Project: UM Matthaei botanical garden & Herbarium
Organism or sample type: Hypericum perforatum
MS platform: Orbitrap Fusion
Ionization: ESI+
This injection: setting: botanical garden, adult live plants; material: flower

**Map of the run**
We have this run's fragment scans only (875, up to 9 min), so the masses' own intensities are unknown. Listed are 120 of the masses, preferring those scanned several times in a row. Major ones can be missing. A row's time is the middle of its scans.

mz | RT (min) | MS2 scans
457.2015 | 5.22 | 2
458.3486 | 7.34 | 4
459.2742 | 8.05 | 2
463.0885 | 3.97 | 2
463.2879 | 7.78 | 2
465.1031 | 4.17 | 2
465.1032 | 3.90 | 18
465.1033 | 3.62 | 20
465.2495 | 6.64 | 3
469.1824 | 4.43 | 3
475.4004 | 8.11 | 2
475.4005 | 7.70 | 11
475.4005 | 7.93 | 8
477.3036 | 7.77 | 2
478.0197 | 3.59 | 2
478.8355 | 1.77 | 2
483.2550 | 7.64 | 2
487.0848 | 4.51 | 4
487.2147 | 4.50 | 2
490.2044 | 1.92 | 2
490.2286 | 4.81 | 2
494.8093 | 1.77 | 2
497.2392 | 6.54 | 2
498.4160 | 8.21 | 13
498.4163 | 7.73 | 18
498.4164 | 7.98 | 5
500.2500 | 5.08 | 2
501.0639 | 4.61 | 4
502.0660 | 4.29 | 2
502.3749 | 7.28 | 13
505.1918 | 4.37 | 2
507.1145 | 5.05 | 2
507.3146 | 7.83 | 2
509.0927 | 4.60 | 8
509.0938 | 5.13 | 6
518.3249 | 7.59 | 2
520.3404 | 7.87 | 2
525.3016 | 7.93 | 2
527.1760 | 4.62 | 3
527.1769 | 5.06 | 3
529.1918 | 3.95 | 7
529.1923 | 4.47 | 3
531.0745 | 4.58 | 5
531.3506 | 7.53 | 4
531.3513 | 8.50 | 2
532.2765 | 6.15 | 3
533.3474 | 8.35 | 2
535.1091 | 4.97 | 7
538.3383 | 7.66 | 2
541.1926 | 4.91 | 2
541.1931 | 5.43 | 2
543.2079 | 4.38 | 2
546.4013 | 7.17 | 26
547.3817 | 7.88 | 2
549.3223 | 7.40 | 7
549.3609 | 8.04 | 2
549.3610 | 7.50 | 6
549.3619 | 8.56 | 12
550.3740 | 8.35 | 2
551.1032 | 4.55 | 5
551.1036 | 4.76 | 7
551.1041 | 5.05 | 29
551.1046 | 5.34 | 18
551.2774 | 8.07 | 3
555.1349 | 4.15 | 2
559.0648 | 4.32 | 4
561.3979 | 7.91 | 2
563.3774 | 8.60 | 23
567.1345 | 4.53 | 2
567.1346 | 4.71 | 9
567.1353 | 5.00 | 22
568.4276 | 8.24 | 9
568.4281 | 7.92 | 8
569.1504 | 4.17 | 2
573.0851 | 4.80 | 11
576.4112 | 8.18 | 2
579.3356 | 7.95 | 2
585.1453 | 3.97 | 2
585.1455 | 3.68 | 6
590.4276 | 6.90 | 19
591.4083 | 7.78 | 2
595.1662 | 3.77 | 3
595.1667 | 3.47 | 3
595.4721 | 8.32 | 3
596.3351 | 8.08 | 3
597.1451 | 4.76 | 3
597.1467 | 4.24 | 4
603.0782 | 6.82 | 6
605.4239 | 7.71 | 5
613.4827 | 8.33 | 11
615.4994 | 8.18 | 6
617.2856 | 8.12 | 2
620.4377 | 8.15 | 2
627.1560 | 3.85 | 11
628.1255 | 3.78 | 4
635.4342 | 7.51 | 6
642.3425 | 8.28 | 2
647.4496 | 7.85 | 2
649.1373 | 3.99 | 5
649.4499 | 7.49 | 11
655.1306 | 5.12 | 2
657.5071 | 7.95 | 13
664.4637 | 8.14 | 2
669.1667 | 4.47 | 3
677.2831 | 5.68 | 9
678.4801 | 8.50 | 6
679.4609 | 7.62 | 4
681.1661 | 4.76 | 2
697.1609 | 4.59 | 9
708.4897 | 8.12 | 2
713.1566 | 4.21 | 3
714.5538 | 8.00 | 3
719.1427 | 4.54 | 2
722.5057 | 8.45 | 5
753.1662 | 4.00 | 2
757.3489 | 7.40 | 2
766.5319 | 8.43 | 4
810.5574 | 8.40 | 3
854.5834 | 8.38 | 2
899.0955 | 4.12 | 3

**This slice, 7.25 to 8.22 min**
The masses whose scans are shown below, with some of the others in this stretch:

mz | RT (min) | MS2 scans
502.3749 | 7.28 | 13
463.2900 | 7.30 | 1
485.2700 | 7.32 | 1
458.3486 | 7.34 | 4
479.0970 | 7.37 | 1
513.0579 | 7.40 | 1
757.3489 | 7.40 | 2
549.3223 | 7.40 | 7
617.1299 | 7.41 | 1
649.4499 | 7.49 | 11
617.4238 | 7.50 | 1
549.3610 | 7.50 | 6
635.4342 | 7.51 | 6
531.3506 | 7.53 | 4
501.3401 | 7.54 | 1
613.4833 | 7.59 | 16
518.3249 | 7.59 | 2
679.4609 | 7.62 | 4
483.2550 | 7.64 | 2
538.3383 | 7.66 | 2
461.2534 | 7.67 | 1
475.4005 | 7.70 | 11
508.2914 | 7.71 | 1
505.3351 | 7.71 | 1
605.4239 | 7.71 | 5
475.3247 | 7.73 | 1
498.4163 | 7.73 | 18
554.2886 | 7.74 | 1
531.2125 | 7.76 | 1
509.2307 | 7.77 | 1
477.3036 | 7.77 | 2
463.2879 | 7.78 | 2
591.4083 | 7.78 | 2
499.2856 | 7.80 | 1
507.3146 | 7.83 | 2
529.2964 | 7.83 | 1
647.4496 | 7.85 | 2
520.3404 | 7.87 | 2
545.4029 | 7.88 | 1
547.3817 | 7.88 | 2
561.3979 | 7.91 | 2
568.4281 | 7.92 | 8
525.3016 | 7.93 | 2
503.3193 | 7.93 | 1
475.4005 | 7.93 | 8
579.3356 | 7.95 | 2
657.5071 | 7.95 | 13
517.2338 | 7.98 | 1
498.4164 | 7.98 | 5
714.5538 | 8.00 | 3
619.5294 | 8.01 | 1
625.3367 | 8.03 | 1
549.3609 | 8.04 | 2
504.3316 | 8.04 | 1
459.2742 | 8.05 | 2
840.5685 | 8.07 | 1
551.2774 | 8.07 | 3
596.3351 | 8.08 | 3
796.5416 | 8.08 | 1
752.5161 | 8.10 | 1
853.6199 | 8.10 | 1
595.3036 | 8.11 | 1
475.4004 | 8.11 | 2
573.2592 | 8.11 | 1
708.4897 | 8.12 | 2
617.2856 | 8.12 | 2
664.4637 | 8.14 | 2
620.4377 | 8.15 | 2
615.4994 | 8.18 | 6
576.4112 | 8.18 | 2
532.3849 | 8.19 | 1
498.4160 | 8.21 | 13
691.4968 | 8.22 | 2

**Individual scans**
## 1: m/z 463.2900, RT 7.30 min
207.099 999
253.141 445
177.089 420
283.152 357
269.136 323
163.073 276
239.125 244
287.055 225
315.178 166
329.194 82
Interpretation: Best ion formula, uncertain: C19H39N6O7+. Estimated probability 0.58.
Peak assignments:
  m/z 329.194 C13H25N6O4+
  m/z 315.178 C12H23N6O4+
  m/z 283.152 C10H23N2O7+
  m/z 269.136 C9H21N2O7+
  m/z 207.099 C8H11N6O+
  m/z 177.089 C7H9N6+
  m/z 163.073 C6H7N6+

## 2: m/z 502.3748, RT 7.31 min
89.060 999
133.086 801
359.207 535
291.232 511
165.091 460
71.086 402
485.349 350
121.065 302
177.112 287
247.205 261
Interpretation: Likely formula C27H48O7 ([M+NH4]+, ion C27H52NO7+). Estimated probability 0.98. Class: Benzene and substituted derivatives.
Ranked candidates for C27H48O7 [M+NH4]+:
  CCCCCCC(C)(C)c1ccc(OCCOCCOCCOCCOCCOCCO)cc1, p=0.21
  CCCCCCCCCc1ccc(OCCOCCOCCOCCOCCOCCO)cc1, p=0.14
  something else, p=0.65
Peak assignments:
  m/z 485.349 C27H49O7+
  m/z 359.207 C18H31O7+
  m/z 247.205 C17H27O+
  m/z 165.091 C10H13O2+
  m/z 121.065 C8H9O+
  m/z 71.086 C5H11+

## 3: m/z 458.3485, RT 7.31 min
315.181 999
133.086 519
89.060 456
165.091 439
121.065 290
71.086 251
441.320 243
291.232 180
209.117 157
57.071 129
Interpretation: Likely formula C25H44O6 ([M+NH4]+, ion C25H48NO6+). Estimated probability 0.97. Class: Benzene and substituted derivatives.
Ranked candidates for C25H44O6 [M+NH4]+:
  CCCCCCC(C)(C)c1ccc(OCCOCCOCCOCCOCCO)cc1, p=0.28
  CCCCCCCCCc1ccc(OCCOCCOCCOCCOCCO)cc1, p=0.14
  something else, p=0.58
Peak assignments:
  m/z 441.320 C25H45O6+
  m/z 315.181 C16H27O6+
  m/z 209.117 C12H17O3+
  m/z 165.091 C10H13O2+
  m/z 121.065 C8H9O+
  m/z 71.086 C5H11+
  m/z 57.071 C4H9+

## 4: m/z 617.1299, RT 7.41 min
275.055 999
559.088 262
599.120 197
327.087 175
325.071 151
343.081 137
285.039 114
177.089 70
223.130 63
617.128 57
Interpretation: Best ion formula, uncertain: C32H25O13+. Estimated probability 0.55.
Peak assignments:
  m/z 617.128 precursor
  m/z 599.120 C32H23O12+
  m/z 559.088 C29H19O12+
  m/z 343.081 C18H15O7+
  m/z 327.087 C18H15O6+
  m/z 325.071 C18H13O6+
  m/z 285.039 C15H9O6+
  m/z 275.055 C14H11O6+

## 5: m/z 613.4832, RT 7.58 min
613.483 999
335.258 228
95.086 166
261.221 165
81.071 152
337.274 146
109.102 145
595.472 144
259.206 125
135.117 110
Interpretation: Likely formula C39H64O5 ([M+H]+, ion C39H65O5+). Estimated probability 0.98. Class: Glycerolipids.
Peak assignments:
  m/z 613.483 precursor
  m/z 595.472 C39H63O4+
  m/z 337.274 C21H37O3+
  m/z 335.258 C21H35O3+
  m/z 261.221 C18H29O+
  m/z 259.206 C18H27O+
  m/z 135.117 C10H15+
  m/z 109.102 C8H13+
  m/z 95.086 C7H11+
  m/z 81.071 C6H9+

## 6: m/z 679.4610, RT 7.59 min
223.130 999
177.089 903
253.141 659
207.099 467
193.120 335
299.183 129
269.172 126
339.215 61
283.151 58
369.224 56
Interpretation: Tentatively PPG (11), CC(O)COC(C)COC(C)COC(C)COC(C)COC(C)COC(C)COC(C)COC(C)COC(C)COC(C)CO (C33H68O12, [M+Na]+). Another ion of the same compound would help confirm this. Estimated probability 0.51.
Peak assignments:
  m/z 299.183 C14H28NaO5+
  m/z 269.172 C13H26NaO4+

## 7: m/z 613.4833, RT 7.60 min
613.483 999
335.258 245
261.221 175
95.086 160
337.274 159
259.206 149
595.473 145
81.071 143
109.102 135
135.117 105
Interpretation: Likely formula C39H64O5 ([M+H]+, ion C39H65O5+). Estimated probability 0.98. Class: Glycerolipids.
Peak assignments:
  m/z 613.483 precursor
  m/z 595.473 C39H63O4+
  m/z 337.274 C21H37O3+
  m/z 335.258 C21H35O3+
  m/z 261.221 C18H29O+
  m/z 259.206 C18H27O+
  m/z 135.117 C10H15+
  m/z 109.102 C8H13+
  m/z 95.086 C7H11+
  m/z 81.071 C6H9+

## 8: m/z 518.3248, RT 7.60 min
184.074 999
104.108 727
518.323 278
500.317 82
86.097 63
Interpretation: Fragments are those of a lysophosphatidylcholine. Mass fits LPC 18:3, C26H48NO7P, as [M+H]+.
Peak assignments:
  m/z 518.323 precursor
  m/z 500.317 C26H47NO6P+
  m/z 184.074 C5H15NO4P+
  m/z 104.108 C5H14NO+
  m/z 86.097 C5H12N+

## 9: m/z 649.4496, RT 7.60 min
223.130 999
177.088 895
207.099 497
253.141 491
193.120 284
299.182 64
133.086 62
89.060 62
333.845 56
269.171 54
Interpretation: Likely formula C32H66O11 ([M+Na]+, ion C32H66NaO11+). Another ion of the same compound would help confirm this. Estimated probability 0.76.
Peak assignments:
  m/z 299.182 C14H28NaO5+
  m/z 133.086 C6H13O3+
  m/z 89.060 C4H9O2+

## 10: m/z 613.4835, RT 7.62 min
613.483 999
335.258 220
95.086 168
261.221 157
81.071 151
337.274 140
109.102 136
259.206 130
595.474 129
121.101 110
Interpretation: Likely formula C39H64O5 ([M+H]+, ion C39H65O5+). Estimated probability 0.98. Class: Glycerolipids.
Peak assignments:
  m/z 613.483 precursor
  m/z 595.474 C39H63O4+
  m/z 337.274 C21H37O3+
  m/z 335.258 C21H35O3+
  m/z 261.221 C18H29O+
  m/z 259.206 C18H27O+
  m/z 121.101 C9H13+
  m/z 109.102 C8H13+
  m/z 95.086 C7H11+
  m/z 81.071 C6H9+

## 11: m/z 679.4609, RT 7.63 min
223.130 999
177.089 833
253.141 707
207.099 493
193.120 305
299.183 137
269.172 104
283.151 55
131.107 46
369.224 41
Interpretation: Likely PPG (11), CC(O)COC(C)COC(C)COC(C)COC(C)COC(C)COC(C)COC(C)COC(C)COC(C)COC(C)CO (C33H68O12, [M+Na]+). Another ion of the same compound would help confirm this. Estimated probability 0.73.
Peak assignments:
  m/z 299.183 C14H28NaO5+
  m/z 269.172 C13H26NaO4+
  m/z 131.107 C7H15O2+

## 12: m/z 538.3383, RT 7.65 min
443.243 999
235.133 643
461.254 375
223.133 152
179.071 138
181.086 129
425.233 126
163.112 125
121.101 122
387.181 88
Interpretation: Likely formula C29H44O8 ([M+NH4]+, ion C29H48NO8+). Estimated probability 0.92.
Peak assignments:
  m/z 461.254 C26H37O7+
  m/z 443.243 C26H35O6+
  m/z 425.233 C26H33O5+
  m/z 235.133 C14H19O3+
  m/z 223.133 C13H19O3+
  m/z 181.086 C10H13O3+
  m/z 179.071 C10H11O3+
  m/z 163.112 C11H15O+
  m/z 121.101 C9H13+

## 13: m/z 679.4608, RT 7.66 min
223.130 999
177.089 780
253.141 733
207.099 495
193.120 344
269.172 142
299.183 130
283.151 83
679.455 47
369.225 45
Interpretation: Likely PPG (11), CC(O)COC(C)COC(C)COC(C)COC(C)COC(C)COC(C)COC(C)COC(C)COC(C)COC(C)CO (C33H68O12, [M+Na]+). Estimated probability 0.77. Class: Organooxygen compounds. Another ion of the same compound would help confirm this.
Peak assignments:
  m/z 679.455 precursor
  m/z 299.183 C14H28NaO5+
  m/z 269.172 C13H26NaO4+

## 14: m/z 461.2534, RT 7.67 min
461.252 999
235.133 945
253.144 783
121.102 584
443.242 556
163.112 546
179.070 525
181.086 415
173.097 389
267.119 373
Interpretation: Best ion formula, uncertain: C26H37O7+. Estimated probability 0.85.
Peak assignments:
  m/z 461.252 precursor
  m/z 443.242 C26H35O6+
  m/z 253.144 C14H21O4+
  m/z 235.133 C14H19O3+
  m/z 181.086 C10H13O3+
  m/z 179.070 C10H11O3+
  m/z 173.097 C12H13O+
  m/z 163.112 C11H15O+
  m/z 121.102 C9H13+

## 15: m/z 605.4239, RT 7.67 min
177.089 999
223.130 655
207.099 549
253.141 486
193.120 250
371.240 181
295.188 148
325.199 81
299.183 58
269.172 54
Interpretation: Tentatively Polidocanol, CCCCCCCCCCCCOCCOCCOCCOCCOCCOCCOCCOCCOCCO or a related isomer (C30H62O10, [M+Na]+). Another ion of the same compound would help confirm this. Estimated probability 0.51.
Peak assignments:
  m/z 371.240 C18H36NaO6+
  m/z 299.183 C14H28NaO5+
  m/z 269.172 C13H26NaO4+

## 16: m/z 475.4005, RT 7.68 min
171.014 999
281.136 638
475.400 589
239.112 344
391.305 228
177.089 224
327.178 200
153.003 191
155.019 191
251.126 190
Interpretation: No confident match or formula.

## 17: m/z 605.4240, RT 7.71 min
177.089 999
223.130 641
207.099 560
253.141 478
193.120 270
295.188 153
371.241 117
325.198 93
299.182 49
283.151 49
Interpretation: Formula candidates: C30H62NaO10+, score 0.16.

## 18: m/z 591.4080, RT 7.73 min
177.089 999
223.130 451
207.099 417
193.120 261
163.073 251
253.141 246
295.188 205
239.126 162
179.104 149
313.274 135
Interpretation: Unknown.

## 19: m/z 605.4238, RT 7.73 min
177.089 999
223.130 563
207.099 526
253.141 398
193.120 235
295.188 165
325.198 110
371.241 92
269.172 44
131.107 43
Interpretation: Tentatively Polidocanol, CCCCCCCCCCCCOCCOCCOCCOCCOCCOCCOCCOCCOCCO or a related isomer (C30H62O10, [M+Na]+). Another ion of the same compound would help confirm this. Estimated probability 0.65.
Peak assignments:
  m/z 371.241 C18H36NaO6+
  m/z 269.172 C13H26NaO4+
  m/z 131.107 C7H15O2+

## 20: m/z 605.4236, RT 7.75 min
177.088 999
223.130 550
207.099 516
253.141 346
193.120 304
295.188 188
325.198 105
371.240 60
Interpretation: Tentatively Polidocanol, CCCCCCCCCCCCOCCOCCOCCOCCOCCOCCOCCOCCOCCO or a related isomer (C30H62O10, [M+Na]+). Another ion of the same compound would help confirm this. Estimated probability 0.65.
Peak assignments:
  m/z 371.240 C18H36NaO6+

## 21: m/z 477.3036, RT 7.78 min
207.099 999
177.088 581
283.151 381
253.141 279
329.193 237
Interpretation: Not annotated.

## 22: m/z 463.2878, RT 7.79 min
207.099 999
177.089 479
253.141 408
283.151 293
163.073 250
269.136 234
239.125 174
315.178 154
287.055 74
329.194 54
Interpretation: Best ion formula, uncertain: C19H39N6O7+. Estimated probability 0.58.
Peak assignments:
  m/z 329.194 C13H25N6O4+
  m/z 315.178 C12H23N6O4+
  m/z 283.151 C10H23N2O7+
  m/z 269.136 C12H19N3O4+•
  m/z 239.125 C9H15N6O2+
  m/z 207.099 C8H11N6O+
  m/z 177.089 C7H9N6+
  m/z 163.073 C6H7N6+

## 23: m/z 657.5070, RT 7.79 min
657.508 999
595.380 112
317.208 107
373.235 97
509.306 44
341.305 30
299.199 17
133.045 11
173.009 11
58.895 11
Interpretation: Composition C39H70NaO6+; not identified further. Estimated probability 0.99. Class: Glycerolipids.
Peak assignments:
  m/z 657.508 precursor
  m/z 373.235 C21H34NaO4+
  m/z 341.305 C21H41O3+
  m/z 317.208 C18H30NaO3+
  m/z 299.199 C18H28NaO2+

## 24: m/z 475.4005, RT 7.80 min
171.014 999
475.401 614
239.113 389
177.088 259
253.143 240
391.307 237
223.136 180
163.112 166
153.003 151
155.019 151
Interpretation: Small ions: 163.112 C11H15O+.

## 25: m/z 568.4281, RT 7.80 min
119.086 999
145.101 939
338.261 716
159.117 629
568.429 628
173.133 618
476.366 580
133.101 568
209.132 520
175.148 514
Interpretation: Formula candidates: C36H59NO2P+, score 0.14. Small ions: 173.133 C13H17+, 159.117 C12H15+, 145.101 C11H13+, 133.101 C10H13+, 119.086 C9H11+.

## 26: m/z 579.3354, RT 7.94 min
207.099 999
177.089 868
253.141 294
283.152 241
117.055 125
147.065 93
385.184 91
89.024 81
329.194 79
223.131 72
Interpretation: Small ions: 117.055 C5H9O3+, 89.024 C3H5O3+.

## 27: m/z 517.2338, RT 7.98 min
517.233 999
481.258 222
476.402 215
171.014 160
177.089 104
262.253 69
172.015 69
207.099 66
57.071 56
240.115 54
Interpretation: Likely formula C27H39ClO6 ([M+Na]+, ion C27H39ClNaO6+). Another ion of the same compound would help confirm this. Estimated probability 0.81.
Peak assignments:
  m/z 517.233 precursor
  m/z 481.258 C27H38NaO6+
  m/z 240.115 C16H16O2+•
  m/z 207.099 C10H16NaO3+
  m/z 177.089 C9H14NaO2+
  m/z 57.071 C4H9+

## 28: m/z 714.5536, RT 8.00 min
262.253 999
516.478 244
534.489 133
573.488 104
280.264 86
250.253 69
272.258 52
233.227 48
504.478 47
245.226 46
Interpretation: Tentatively the lipid HexCer 34:2;O3 (C40H75NO9, [M+H]+). Estimated probability 0.63.
Peak assignments:
  m/z 573.488 C37H65O4+
  m/z 534.489 C34H64NO3+
  m/z 516.478 C34H62NO2+
  m/z 504.478 C33H62NO2+
  m/z 280.264 C18H34NO+
  m/z 272.258 C16H34NO2+
  m/z 262.253 C18H32N+
  m/z 250.253 C17H32N+
  m/z 245.226 C18H29+
  m/z 233.227 C17H29+

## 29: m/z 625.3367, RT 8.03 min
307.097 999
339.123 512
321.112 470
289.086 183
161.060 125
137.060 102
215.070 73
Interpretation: Formula candidates: C36H49O9+, score 0.78. The first would be C36H48O9 as [M+H]+. Under C36H49O9+: fragment formulas: 339.123 C20H19O5+, 321.112 C20H17O4+, 307.097 C19H15O4+, 289.086 C19H13O3+, 215.070 C13H11O3+, 161.060 C10H9O2+, 137.060 C8H9O2+.

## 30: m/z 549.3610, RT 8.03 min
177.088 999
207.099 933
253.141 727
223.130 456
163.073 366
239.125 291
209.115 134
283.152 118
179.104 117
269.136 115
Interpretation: Not annotated.

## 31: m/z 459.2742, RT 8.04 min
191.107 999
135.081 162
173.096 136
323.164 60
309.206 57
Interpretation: Likely CCCCOCCOCC(O)COc1ccc(C(C)(C)c2ccc(OCC3CO3)cc2)cc1 (C27H38O6, [M+H]+). Estimated probability 0.71. Class: Benzene and substituted derivatives.
Ranked candidates for C27H38O6 [M+H]+:
  CCCCOCCOCC(O)COc1ccc(C(C)(C)c2ccc(OCC3CO3)cc2)cc1, p=0.71
  something else, p=0.29
Peak assignments:
  m/z 309.206 C18H29O4+ (piece *C(C)(C)c1ccc(OCC(O)COCCOCCCC)cc1)
  m/z 191.107 C12H15O2+ (piece *C(C)(C)c1ccc(OCC2CO2)cc1)
  m/z 173.096 C12H13O+
  m/z 135.081 C9H11O+

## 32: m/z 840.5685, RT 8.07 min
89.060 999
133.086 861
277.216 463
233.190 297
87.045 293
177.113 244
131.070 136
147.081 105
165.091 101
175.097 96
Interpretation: Likely formula C42H78O15 ([M+NH4]+, ion C42H82NO15+). Estimated probability 0.74.
Peak assignments:
  m/z 277.216 C18H29O2+
  m/z 233.190 C16H25O+
  m/z 177.113 C8H17O4+
  m/z 175.097 C8H15O4+
  m/z 165.091 C10H13O2+
  m/z 147.081 C10H11O+
  m/z 133.086 C6H13O3+
  m/z 131.070 C6H11O3+
  m/z 89.060 C4H9O2+
  m/z 87.045 C4H7O2+

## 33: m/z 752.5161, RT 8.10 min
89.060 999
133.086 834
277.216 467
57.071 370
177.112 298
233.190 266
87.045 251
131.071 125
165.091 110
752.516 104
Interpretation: Likely CC(C)(C)CC(C)(C)c1ccc(OCCOCCOCCOCCOCCOCCOCCOCCOCCOCCOCCOCCO)cc1 (C38H70O13, [M+NH4]+). Estimated probability 0.73. Class: Benzene and substituted derivatives.
Ranked candidates for C38H70O13 [M+NH4]+:
  CC(C)(C)CC(C)(C)c1ccc(OCCOCCOCCOCCOCCOCCOCCOCCOCCOCCOCCOCCO)cc1, p=0.73
  CCCCCCCCc1ccc(OCCOCCOCCOCCOCCOCCOCCOCCOCCOCCOCCOCCO)cc1, p=0.04
  something else, p=0.23
Peak assignments:
  m/z 752.516 precursor
  m/z 277.216 C18H29O2+ (piece *CCOCCOc1ccc(C(C)(C)CC(C)(C)C)cc1)
  m/z 233.190 C16H25O+ (piece *CCOc1ccc(C(C)(C)CC(C)(C)C)cc1)
  m/z 177.112 C8H17O4+ (piece *CCOCCOCCOCCO)
  m/z 165.091 C10H13O2+
  m/z 133.086 C6H13O3+ (piece *CCOCCOCCO)
  m/z 131.071 C6H11O3+
  m/z 89.060 C4H9O2+ (piece *CCOCCO)
  m/z 87.045 C4H7O2+
  m/z 57.071 C4H9+ (piece *C(C)(C)C)

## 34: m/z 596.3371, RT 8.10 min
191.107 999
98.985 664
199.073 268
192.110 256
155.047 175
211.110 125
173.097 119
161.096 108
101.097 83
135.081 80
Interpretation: Likely formula C31H47O8P ([M+NH4]+, ion C31H51NO8P+). Estimated probability 0.73.
Peak assignments:
  m/z 211.110 C8H20O4P+
  m/z 199.073 C6H16O5P+
  m/z 191.107 C12H15O2+
  m/z 173.097 C12H13O+
  m/z 161.096 C11H13O+
  m/z 155.047 C4H12O4P+
  m/z 135.081 C9H11O+
  m/z 101.097 C6H13O+
  m/z 98.985 H4O4P+

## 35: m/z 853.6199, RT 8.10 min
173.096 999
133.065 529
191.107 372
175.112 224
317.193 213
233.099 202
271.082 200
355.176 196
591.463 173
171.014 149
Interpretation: Best ion formula, uncertain: C40H89N2O16+. Another ion of the same compound would help confirm this. Estimated probability 0.71.
Peak assignments:
  m/z 355.176 C18H27O7+
  m/z 271.082 C12H15O7+
  m/z 191.107 C12H15O2+
  m/z 175.112 C12H15O+
  m/z 173.096 C12H13O+
  m/z 133.065 C9H9O+

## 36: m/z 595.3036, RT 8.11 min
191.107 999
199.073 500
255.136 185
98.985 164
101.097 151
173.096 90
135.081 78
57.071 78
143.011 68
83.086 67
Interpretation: Formula candidates: C31H48O9P+, score 0.28. Small ions: 135.081 C9H11O+, 101.097 C6H13O+, 83.086 C6H11+, 57.071 C4H9+.

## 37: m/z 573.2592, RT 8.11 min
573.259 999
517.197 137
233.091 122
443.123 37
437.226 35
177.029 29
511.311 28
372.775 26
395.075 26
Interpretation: Likely formula C29H43O8P ([M+Na]+, ion C29H43NaO8P+). Another ion of the same compound would help confirm this. Estimated probability 0.85.
Peak assignments:
  m/z 573.259 precursor
  m/z 517.197 C25H35NaO8P+
  m/z 443.123 C21H25NaO7P+
  m/z 233.091 C8H19NaO4P+
  m/z 177.029 C4H11NaO4P+

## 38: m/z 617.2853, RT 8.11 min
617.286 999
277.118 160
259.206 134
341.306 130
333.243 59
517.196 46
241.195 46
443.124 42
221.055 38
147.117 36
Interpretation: Small ions: 147.117 C11H15+.

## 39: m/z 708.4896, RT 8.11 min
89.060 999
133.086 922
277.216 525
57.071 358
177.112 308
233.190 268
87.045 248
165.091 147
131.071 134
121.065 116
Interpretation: Tentatively Octoxynol-11, CC(C)(C)CC(C)(C)c1ccc(OCCOCCOCCOCCOCCOCCOCCOCCOCCOCCOCCO)cc1 (C36H66O12, [M+NH4]+). Estimated probability 0.65. Class: Benzene and substituted derivatives.
Ranked candidates for C36H66O12 [M+NH4]+:
  Octoxynol-11, CC(C)(C)CC(C)(C)c1ccc(OCCOCCOCCOCCOCCOCCOCCOCCOCCOCCOCCO)cc1, p=0.65
  CCCCCCCCc1ccc(OCCOCCOCCOCCOCCOCCOCCOCCOCCOCCOCCO)cc1, p=0.03
  something else, p=0.32
Peak assignments:
  m/z 277.216 C18H29O2+
  m/z 233.190 C16H25O+
  m/z 177.112 C8H17O4+
  m/z 165.091 C10H13O2+
  m/z 133.086 C6H13O3+
  m/z 131.071 C6H11O3+
  m/z 121.065 C8H9O+
  m/z 89.060 C4H9O2+
  m/z 87.045 C4H7O2+
  m/z 57.071 C4H9+

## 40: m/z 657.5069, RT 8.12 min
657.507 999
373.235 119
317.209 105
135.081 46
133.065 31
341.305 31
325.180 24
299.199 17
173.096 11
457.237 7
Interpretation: Best ion formula, uncertain: C39H70NaO6+.
Peak assignments:
  m/z 657.507 precursor
  m/z 373.235 C21H34NaO4+
  m/z 341.305 C21H41O3+
  m/z 317.209 C18H30NaO3+
  m/z 299.199 C18H28NaO2+
  m/z 173.096 C12H13O+
  m/z 135.081 C9H11O+
  m/z 133.065 C9H9O+

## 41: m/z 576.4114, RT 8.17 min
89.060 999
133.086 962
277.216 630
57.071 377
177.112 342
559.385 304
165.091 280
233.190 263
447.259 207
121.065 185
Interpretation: Tentatively Anapoe-X-114, CC(C)(C)CC(C)(C)c1ccc(OCCOCCOCCOCCOCCOCCOCCOCCO)cc1 (C30H54O9, [M+NH4]+). Estimated probability 0.54.
Ranked candidates for C30H54O9 [M+NH4]+:
  Anapoe-X-114, CC(C)(C)CC(C)(C)c1ccc(OCCOCCOCCOCCOCCOCCOCCOCCO)cc1, p=0.54
  CCCCCCCCc1ccc(OCCOCCOCCOCCOCCOCCOCCOCCO)cc1, p=0.11
  something else, p=0.35
Peak assignments:
  m/z 559.385 C30H55O9+
  m/z 447.259 C22H39O9+
  m/z 277.216 C18H29O2+
  m/z 233.190 C16H25O+
  m/z 177.112 C8H17O4+
  m/z 165.091 C10H13O2+
  m/z 133.086 C6H13O3+
  m/z 121.065 C8H9O+
  m/z 89.060 C4H9O2+
  m/z 57.071 C4H9+

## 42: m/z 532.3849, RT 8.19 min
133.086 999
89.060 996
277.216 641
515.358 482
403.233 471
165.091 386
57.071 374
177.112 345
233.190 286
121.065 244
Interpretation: Likely CC(C)(C)CC(C)(C)c1ccc(OCCOCCOCCOCCOCCOCCOCCO)cc1 (C28H50O8, [M+NH4]+). Estimated probability 0.79. Class: Benzene and substituted derivatives.
Ranked candidates for C28H50O8 [M+NH4]+:
  CC(C)(C)CC(C)(C)c1ccc(OCCOCCOCCOCCOCCOCCOCCO)cc1, p=0.79
  something else, p=0.21
Peak assignments:
  m/z 515.358 C28H51O8+
  m/z 403.233 C20H35O8+ (piece *c1ccc(OCCOCCOCCOCCOCCOCCOCCO)cc1)
  m/z 277.216 C18H29O2+ (piece *CCOCCOc1ccc(C(C)(C)CC(C)(C)C)cc1)
  m/z 233.190 C16H25O+ (piece *CCOc1ccc(C(C)(C)CC(C)(C)C)cc1)
  m/z 165.091 C10H13O2+
  m/z 121.065 C8H9O+
  m/z 57.071 C4H9+ (piece *C(C)(C)C)

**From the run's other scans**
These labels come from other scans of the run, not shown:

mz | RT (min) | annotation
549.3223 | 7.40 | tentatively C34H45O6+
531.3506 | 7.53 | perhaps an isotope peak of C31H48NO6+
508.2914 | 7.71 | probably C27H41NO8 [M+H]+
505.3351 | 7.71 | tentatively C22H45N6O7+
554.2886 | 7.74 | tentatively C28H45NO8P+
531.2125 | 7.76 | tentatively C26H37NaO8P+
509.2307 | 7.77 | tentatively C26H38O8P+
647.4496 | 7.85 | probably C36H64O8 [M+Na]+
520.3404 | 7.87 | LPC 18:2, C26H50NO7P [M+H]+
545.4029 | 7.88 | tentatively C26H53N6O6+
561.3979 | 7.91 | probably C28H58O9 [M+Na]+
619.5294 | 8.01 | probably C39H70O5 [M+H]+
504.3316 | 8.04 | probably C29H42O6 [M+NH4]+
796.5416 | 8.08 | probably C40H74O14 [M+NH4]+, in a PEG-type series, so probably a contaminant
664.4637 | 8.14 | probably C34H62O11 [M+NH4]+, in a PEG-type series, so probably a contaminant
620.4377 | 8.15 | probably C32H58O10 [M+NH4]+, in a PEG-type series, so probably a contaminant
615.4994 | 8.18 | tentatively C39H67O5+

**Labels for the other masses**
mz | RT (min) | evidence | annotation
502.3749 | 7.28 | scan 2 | probably C27H48O7 [M+NH4]+
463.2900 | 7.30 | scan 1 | tentatively C19H39N6O7+
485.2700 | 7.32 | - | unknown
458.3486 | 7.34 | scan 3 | probably C25H44O6 [M+NH4]+
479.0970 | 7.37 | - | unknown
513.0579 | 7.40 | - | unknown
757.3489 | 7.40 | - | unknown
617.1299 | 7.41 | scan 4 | tentatively C32H25O13+
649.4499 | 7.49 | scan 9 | probably C32H66O11 [M+Na]+
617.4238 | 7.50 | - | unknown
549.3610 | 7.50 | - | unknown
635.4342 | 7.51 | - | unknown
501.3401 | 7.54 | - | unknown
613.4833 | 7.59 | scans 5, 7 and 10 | probably C39H64O5 [M+H]+
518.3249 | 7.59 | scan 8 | LPC 18:3, C26H48NO7P [M+H]+
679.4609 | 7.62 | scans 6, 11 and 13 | likely PPG (11), C33H68O12 [M+Na]+, usually a lab contaminant
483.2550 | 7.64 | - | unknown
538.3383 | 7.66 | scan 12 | probably C29H44O8 [M+NH4]+
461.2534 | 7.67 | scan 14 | tentatively C26H37O7+
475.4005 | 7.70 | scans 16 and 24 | unknown
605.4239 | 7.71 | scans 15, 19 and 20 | tentatively Polidocanol or an isomer, C30H62O10 [M+Na]+, usually a lab contaminant
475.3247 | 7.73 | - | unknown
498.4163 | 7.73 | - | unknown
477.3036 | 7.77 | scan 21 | unknown
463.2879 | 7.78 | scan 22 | tentatively C19H39N6O7+
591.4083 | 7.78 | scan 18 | unknown
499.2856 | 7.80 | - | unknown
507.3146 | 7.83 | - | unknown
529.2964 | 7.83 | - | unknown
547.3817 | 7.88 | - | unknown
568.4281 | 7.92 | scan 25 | unknown
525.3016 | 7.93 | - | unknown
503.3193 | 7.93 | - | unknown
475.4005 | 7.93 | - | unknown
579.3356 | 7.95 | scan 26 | unknown
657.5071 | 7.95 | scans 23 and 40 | C39H70NaO6+
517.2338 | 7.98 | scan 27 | probably C27H39ClO6 [M+Na]+
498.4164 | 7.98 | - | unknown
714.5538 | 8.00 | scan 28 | tentatively HexCer 34:2;O3, C40H75NO9 [M+H]+
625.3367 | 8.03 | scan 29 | unknown
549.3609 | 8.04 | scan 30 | unknown
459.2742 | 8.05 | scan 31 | likely CCCCOCCOCC(O)COc1ccc(C(C)(C)c2ccc(OCC3CO3)cc2)cc1, C27H38O6 [M+H]+, usually a lab contaminant
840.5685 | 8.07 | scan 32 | probably C42H78O15 [M+NH4]+, in a PEG-type series, so probably a contaminant
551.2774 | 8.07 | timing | probably [M+H]+ of the molecule that gives 573.2592 (C29H43O8P)
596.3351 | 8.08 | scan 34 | probably C31H47O8P [M+NH4]+
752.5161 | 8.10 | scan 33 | likely CC(C)(C)CC(C)(C)c1ccc(OCCOCCOCCOCCOCCOCCOCCOCCOCCOCCOCCOCCO)cc1, C38H70O13 [M+NH4]+, usually a lab contaminant
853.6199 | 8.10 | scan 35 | tentatively C40H89N2O16+
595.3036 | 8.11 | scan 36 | unknown
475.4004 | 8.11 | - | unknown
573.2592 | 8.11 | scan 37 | probably C29H43O8P [M+Na]+
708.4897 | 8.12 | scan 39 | tentatively Octoxynol-11, C36H66O12 [M+NH4]+, usually a lab contaminant
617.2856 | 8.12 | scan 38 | unknown
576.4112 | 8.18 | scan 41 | tentatively Anapoe-X-114, C30H54O9 [M+NH4]+, usually a lab contaminant
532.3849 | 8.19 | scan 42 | likely CC(C)(C)CC(C)(C)c1ccc(OCCOCCOCCOCCOCCOCCOCCO)cc1, C28H50O8 [M+NH4]+, usually a lab contaminant
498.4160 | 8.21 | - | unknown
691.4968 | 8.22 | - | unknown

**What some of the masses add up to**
- At 8.11 min, 2 masses probably come from one molecule, C29H43O8P: 573.2592 [M+Na]+ and 551.2774 [M+H]+.